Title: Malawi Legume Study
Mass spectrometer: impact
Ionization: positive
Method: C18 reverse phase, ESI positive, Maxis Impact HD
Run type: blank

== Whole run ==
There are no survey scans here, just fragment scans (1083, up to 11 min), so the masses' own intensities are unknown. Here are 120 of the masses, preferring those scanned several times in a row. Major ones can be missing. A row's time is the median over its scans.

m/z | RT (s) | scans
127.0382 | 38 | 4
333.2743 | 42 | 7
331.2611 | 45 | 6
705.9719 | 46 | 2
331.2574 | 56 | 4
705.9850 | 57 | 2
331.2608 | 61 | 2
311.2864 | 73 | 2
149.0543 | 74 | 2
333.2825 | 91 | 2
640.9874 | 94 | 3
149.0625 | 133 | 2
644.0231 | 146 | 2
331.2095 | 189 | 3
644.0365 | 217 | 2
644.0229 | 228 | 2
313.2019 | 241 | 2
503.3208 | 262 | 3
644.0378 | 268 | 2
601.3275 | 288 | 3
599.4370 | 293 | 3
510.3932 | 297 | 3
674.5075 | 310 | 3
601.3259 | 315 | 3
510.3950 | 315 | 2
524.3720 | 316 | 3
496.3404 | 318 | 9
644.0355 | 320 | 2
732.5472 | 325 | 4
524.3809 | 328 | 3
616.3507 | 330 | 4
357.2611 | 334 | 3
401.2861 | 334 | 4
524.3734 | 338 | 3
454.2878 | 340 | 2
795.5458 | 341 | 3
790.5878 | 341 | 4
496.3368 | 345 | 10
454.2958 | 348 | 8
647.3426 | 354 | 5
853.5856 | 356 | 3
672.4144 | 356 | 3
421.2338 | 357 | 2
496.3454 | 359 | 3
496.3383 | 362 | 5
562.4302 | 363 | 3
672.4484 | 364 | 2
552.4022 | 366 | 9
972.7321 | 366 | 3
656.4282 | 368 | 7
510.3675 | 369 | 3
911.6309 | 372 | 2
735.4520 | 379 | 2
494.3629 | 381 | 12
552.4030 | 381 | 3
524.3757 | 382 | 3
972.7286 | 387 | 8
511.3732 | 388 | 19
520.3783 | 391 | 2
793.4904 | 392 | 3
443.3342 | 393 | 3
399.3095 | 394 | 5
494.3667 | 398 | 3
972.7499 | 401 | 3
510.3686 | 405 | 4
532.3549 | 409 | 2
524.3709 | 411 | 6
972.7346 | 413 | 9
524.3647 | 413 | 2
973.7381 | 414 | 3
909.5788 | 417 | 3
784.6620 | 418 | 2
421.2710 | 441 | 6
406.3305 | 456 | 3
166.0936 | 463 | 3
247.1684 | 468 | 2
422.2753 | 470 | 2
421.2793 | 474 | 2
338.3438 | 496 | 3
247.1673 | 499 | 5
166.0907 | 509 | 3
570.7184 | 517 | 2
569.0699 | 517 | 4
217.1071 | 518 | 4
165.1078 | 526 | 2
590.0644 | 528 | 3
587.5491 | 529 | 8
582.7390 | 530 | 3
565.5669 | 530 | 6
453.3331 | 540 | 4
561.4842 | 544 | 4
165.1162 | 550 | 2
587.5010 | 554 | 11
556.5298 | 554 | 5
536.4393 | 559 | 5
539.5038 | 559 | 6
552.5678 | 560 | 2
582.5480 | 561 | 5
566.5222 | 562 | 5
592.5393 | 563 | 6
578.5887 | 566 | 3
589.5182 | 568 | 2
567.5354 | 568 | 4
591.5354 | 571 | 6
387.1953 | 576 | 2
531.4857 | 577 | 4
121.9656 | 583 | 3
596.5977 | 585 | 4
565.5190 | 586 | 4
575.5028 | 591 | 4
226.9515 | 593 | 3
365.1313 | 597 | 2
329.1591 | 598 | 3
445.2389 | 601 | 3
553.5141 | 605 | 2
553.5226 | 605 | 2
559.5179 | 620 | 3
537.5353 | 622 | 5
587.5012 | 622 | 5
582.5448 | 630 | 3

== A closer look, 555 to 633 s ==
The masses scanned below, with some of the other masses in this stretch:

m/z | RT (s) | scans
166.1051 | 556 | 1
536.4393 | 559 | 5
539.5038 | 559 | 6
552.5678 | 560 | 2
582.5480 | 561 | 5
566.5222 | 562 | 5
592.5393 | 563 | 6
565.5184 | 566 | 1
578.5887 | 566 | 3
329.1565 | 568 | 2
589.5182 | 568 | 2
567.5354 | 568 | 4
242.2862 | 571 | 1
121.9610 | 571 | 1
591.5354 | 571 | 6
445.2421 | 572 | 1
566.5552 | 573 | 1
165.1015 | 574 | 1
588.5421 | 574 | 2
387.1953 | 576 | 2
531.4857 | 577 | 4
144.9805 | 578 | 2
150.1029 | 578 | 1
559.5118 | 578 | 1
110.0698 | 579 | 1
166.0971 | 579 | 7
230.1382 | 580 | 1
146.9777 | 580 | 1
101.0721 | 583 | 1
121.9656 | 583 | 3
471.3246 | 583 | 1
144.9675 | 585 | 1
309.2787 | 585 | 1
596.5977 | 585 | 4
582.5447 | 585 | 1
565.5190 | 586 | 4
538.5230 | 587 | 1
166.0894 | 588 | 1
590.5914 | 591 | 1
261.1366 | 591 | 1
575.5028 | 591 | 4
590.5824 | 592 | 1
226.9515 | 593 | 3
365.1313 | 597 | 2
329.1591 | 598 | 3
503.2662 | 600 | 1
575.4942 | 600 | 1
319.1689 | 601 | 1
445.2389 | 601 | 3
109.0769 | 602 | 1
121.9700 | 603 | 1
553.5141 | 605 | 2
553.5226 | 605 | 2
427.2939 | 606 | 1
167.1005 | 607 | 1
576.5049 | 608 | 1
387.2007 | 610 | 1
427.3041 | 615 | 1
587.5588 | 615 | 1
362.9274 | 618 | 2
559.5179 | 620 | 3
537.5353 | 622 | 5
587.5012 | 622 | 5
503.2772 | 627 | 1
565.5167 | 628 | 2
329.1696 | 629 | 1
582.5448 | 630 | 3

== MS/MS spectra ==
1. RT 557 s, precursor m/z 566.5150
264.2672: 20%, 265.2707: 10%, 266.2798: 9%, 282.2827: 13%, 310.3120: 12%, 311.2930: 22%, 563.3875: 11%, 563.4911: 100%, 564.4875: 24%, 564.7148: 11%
Ion formula probably C35H68NO4+.

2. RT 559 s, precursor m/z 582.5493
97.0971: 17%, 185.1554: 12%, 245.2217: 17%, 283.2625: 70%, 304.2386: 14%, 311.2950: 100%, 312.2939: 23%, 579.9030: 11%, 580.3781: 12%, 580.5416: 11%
Ion formula probably C36H72NO4+.
Fragment ions: m/z 283.2625 C18H35O2+; m/z 311.2950 C20H39O2+

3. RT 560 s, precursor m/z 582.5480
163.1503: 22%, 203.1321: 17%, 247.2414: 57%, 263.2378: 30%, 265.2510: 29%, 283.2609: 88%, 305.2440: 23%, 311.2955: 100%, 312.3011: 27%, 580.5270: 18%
Ion formula probably C36H72NO4+.

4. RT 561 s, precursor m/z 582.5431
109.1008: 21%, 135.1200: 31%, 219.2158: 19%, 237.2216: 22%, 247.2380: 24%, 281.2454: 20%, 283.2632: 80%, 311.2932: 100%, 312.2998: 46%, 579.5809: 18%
Ion formula probably C36H72NO4+.
Fragment ions: m/z 109.1008 C8H13+; m/z 237.2216 C16H29O+; m/z 283.2632 C18H35O2+; m/z 311.2932 C20H39O2+

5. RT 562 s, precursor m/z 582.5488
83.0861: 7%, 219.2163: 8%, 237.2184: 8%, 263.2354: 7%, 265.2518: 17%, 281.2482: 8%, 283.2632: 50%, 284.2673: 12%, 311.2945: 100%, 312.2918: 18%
C36H72NO4+; most likely C36H68O4 as [M+NH4]+. No structure assigned.
Fragment ions: m/z 83.0861 C6H11+; m/z 263.2354 C18H31O+; m/z 265.2518 C18H33O+; m/z 281.2482 C18H33O2+; m/z 283.2632 C18H35O2+; m/z 311.2945 C20H39O2+; m/z 312.2918 C19H38NO2+

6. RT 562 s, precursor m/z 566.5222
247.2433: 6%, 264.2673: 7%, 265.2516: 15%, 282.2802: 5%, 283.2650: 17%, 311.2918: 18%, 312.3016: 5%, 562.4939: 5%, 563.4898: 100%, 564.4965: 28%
Ion formula probably C36H69O4+. The selected precursor is its M+1 isotope peak.

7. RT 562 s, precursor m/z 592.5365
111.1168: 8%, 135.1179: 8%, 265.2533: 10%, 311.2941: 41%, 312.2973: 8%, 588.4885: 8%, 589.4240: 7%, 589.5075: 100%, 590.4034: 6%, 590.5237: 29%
Ion formula probably C38H71O4+. The selected precursor is its M+1 isotope peak.

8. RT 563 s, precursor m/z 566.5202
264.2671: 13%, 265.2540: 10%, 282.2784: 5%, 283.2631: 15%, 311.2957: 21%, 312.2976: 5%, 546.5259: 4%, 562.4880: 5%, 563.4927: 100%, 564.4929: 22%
Ion formula probably C36H69O4+. The selected precursor is its M+1 isotope peak.

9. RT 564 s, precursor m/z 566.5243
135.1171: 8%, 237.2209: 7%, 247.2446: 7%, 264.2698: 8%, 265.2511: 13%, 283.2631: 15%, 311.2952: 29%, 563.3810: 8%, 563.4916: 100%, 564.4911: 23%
Ion formula probably C36H69O4+. The selected precursor is its M+1 isotope peak.

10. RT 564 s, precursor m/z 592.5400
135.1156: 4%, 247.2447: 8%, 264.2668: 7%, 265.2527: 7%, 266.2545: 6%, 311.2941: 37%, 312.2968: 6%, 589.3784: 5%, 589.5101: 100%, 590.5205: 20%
Ion formula probably C38H71O4+. The selected precursor is its M+1 isotope peak.

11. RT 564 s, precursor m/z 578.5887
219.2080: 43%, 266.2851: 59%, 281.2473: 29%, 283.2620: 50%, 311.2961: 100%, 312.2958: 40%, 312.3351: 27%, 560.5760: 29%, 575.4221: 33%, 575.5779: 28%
Formula candidates: C38H76NO2+ 0.84. If C38H76NO2+: assigned ions: 560.5760 C38H74NO+, 311.2961 C20H39O2+, 283.2620 C18H35O2+, 281.2473 C18H33O2+, 266.2851 C18H36N+. Neutral losses: H2O to 560.5760.

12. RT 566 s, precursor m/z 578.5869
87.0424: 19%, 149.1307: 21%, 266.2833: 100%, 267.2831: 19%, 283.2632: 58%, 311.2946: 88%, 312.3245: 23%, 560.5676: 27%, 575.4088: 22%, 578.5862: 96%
Tentatively the lipid Cer 38:0;O2 (C38H77NO3, [M+H-H2O]+).
Fragment ions: m/z 266.2833 C18H36N+; m/z 283.2632 C18H35O2+; m/z 311.2946 C20H39O2+; m/z 312.3245 C20H42NO+; m/z 578.5862 C38H76NO2+ (precursor)

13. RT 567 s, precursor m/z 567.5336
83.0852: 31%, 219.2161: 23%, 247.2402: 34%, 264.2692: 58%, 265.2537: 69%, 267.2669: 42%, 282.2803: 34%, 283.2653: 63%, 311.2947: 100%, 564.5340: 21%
Ion formula probably C36H71O4+. Class: Fatty Acyls.
Fragment ions: m/z 83.0852 C6H11+; m/z 247.2402 C18H31+; m/z 265.2537 C18H33O+; m/z 267.2669 C18H35O+; m/z 283.2653 C18H35O2+; m/z 311.2947 C20H39O2+

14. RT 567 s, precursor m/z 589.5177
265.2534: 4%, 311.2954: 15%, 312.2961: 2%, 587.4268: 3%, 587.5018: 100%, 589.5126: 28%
C36H70NaO4+; most likely C36H70O4 as [M+Na]+. No structure assigned.

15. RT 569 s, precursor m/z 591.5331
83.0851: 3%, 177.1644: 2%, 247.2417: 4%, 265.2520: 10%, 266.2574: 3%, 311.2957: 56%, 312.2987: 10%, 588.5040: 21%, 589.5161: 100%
Composition C38H71O4+; not identified further.

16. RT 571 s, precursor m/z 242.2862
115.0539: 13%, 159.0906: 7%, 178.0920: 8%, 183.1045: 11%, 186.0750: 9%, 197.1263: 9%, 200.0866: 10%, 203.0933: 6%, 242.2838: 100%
Ion formula probably C16H36N+. This scan alone may not settle the call.

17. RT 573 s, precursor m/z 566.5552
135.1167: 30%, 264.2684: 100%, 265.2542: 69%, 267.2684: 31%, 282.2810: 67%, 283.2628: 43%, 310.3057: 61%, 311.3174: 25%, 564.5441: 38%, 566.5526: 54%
Formula candidates: C36H72NO3+ 0.72. The first would be C36H71NO3 as [M+H]+. If C36H72NO3+: fragments: 283.2628 C18H35O2+, 282.2810 C18H36NO+, 267.2684 C18H35O+, 265.2542 C18H33O+, 264.2684 C18H34N+, 135.1167 C10H15+.

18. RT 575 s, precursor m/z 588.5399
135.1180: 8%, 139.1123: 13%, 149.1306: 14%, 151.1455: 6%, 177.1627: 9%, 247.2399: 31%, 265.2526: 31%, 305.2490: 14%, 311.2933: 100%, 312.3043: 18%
Ion formula probably C38H70NO3+. This scan alone may not settle the call.
Fragment ions: m/z 135.1180 C10H15+; m/z 139.1123 C9H15O+; m/z 177.1627 C13H21+; m/z 265.2526 C18H33O+; m/z 305.2490 C20H33O2+; m/z 311.2933 C20H39O2+

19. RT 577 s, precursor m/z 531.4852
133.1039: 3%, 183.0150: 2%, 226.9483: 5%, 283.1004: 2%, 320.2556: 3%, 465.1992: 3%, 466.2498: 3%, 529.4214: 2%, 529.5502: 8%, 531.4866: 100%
Composition C32H64N2NaO2+; not identified further. This ion alone may not settle the call.

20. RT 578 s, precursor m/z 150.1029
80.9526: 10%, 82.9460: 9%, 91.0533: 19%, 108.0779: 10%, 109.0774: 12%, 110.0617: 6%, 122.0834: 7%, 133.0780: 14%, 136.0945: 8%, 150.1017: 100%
Ion formula probably C8H12N3+.

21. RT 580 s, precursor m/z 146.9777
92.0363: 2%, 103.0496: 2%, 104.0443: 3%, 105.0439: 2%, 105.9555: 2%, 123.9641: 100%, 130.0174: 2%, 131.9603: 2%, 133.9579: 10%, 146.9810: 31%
Reads as inorganic or metal-containing ion.

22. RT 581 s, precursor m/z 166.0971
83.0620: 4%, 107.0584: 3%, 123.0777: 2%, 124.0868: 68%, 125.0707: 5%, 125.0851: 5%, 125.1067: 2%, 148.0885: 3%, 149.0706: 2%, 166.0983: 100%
C8H12N3O+; most likely C8H11N3O as [M+H]+. No structure assigned.
Chance of each structure for C8H11N3O [M+H]+: N-(2,5-dimethylpyrimidin-4-yl)acetamide, CC(=O)Nc1nc(C)ncc1C (in silico) (0.09); CC(=O)Nc1cnc(C)nc1C (in silico) (0.04); CC(=O)Nc1nc(C)cnc1C (in silico) (0.04); other (0.83)
Fragment ions: m/z 124.0868 C6H10N3+; m/z 125.0707 C6H9N2O+; m/z 166.0983 C8H12N3O+ (precursor)

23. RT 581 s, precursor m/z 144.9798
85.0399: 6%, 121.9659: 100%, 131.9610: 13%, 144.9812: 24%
Reads as inorganic or metal-containing ion.

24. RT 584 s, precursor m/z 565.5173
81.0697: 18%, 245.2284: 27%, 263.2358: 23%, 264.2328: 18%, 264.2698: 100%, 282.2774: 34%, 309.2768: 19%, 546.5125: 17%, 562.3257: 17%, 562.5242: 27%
Ion formula probably C36H69O4+. This scan alone may not settle the call. Much of the strong signal is not assigned to this ion.

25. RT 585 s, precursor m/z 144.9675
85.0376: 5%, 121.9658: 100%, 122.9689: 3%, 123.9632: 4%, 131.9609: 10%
Reads as inorganic or metal-containing ion.

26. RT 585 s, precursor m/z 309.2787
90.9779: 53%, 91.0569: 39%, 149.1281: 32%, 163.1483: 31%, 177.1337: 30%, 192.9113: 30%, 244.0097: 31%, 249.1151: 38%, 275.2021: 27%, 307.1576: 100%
Ion formula probably C20H37O2+. This scan alone may not settle the call.

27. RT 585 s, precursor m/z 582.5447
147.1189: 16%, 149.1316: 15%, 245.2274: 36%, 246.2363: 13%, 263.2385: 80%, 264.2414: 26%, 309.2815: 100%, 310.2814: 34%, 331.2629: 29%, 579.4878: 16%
C36H72NO4+; most likely C36H68O4 as [M+NH4]+. No structure assigned. Class: Fatty Acyls.
Chance of each structure for C36H68O4 [M+NH4]+: ethyl (E)-18-hexadecanoyloxyoctadec-9-enoate, CCCCCCCCCCCCCCCC(=O)OCCCCCCCCC=CCCCCCCCC(=O)OCC (0.29); CCCCCCC(O)CC=CCCCCCCCCOC(=O)CCCCCCCC=CCC(O)CCCCCC (0.08); 2-hexadecanoyloxyethyl (E)-octadec-9-enoate, CCCCCCCCC=CCCCCCCCC(=O)OCCOC(=O)CCCCCCCCCCCCCCC (0.04); other (0.59)
Fragment ions: m/z 149.1316 C11H17+; m/z 245.2274 C18H29+; m/z 263.2385 C18H31O+; m/z 309.2815 C20H37O2+

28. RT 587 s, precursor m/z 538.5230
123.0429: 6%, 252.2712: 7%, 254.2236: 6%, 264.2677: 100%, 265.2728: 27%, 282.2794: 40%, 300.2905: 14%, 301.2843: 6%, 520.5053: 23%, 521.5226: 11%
Level 3: Cer 18:1;O2/16:0 | C34H67NO3 | [M+H]+.
Fragment ions: m/z 123.0429 C7H7O2+; m/z 264.2677 C18H34N+; m/z 282.2794 C18H36NO+; m/z 300.2905 C18H38NO2+; m/z 520.5053 C34H66NO2+

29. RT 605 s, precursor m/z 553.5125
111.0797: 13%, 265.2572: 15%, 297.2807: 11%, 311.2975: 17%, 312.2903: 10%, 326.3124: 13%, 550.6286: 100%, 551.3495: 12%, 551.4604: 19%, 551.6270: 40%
No annotation.

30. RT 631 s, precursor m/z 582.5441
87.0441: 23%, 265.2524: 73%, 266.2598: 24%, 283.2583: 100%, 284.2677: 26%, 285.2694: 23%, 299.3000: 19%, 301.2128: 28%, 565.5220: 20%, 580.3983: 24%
Ion formula probably C36H72NO4+.

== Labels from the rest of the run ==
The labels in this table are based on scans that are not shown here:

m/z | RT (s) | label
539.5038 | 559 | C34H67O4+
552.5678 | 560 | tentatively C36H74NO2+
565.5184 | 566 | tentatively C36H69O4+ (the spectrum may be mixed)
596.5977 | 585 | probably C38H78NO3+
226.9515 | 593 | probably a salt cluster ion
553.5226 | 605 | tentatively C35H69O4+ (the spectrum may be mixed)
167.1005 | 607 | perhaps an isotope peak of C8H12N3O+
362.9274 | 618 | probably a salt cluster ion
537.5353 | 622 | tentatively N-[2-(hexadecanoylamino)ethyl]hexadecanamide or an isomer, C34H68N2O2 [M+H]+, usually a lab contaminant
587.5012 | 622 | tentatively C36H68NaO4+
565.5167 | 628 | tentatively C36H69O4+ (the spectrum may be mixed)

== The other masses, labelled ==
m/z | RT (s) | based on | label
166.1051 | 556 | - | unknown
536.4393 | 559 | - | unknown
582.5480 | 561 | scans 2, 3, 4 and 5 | probably C36H68O4 [M+NH4]+
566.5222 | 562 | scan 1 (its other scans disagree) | tentatively C35H68NO4+
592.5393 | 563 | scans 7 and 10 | perhaps an isotope peak of C38H71O4+
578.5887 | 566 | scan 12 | tentatively Cer 38:0;O2, C38H77NO3 [M+H-H2O]+
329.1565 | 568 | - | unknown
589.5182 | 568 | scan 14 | probably C36H70O4 [M+Na]+
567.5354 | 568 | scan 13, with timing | probably [M+H]+ of the molecule that gives 589.5182 (C36H70O4)
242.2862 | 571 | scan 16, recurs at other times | tentatively C16H36N+ (perhaps background, or a peak's tail)
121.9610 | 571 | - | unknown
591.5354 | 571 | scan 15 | probably C38H71O4+
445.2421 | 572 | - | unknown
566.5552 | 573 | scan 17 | unknown
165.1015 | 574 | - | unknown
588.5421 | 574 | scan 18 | tentatively C38H70NO3+
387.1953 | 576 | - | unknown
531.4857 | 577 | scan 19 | probably C32H64N2NaO2+
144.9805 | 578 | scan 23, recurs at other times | probably an inorganic or metal-containing ion (perhaps background, or a peak's tail)
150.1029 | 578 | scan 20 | tentatively C8H12N3+
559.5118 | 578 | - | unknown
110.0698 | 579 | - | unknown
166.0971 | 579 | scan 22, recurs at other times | probably C8H11N3O [M+H]+ (perhaps background, or a peak's tail)
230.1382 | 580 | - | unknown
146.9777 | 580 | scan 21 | probably an inorganic or metal-containing ion
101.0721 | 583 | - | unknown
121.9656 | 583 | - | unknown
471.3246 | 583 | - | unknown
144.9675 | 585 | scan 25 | probably an inorganic or metal-containing ion
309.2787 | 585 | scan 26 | tentatively C20H37O2+
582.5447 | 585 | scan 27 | probably C36H68O4 [M+NH4]+
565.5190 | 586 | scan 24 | tentatively C36H69O4+ (the spectrum may be mixed)
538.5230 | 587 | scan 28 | Cer 18:1;O2/16:0, C34H67NO3 [M+H]+
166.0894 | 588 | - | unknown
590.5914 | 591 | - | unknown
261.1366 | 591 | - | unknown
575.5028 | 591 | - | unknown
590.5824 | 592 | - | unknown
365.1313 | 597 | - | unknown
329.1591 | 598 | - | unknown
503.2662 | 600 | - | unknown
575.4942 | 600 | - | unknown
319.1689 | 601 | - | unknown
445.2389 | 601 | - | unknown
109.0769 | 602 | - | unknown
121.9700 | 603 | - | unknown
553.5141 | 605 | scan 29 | unknown
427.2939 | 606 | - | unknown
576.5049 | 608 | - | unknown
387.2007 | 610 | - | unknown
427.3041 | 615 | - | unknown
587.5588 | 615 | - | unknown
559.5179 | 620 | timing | probably [M+Na]+ of the molecule that gives 537.5353 (tentatively N-[2-(hexadecanoylamino)ethyl]hexadecanamide or an isomer), usually a lab contaminant
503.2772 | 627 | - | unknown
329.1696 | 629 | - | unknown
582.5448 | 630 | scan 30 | tentatively C36H72NO4+

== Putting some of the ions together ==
- At 568 s, 2 masses probably come from one molecule, C36H70O4: 589.5182 [M+Na]+ and 567.5354 [M+H]+.
- At 622 s, 2 masses probably come from one molecule, tentatively N-[2-(hexadecanoylamino)ethyl]hexadecanamide or an isomer (C34H68N2O2), usually a lab contaminant: 537.5353 [M+H]+ and 559.5179 [M+Na]+.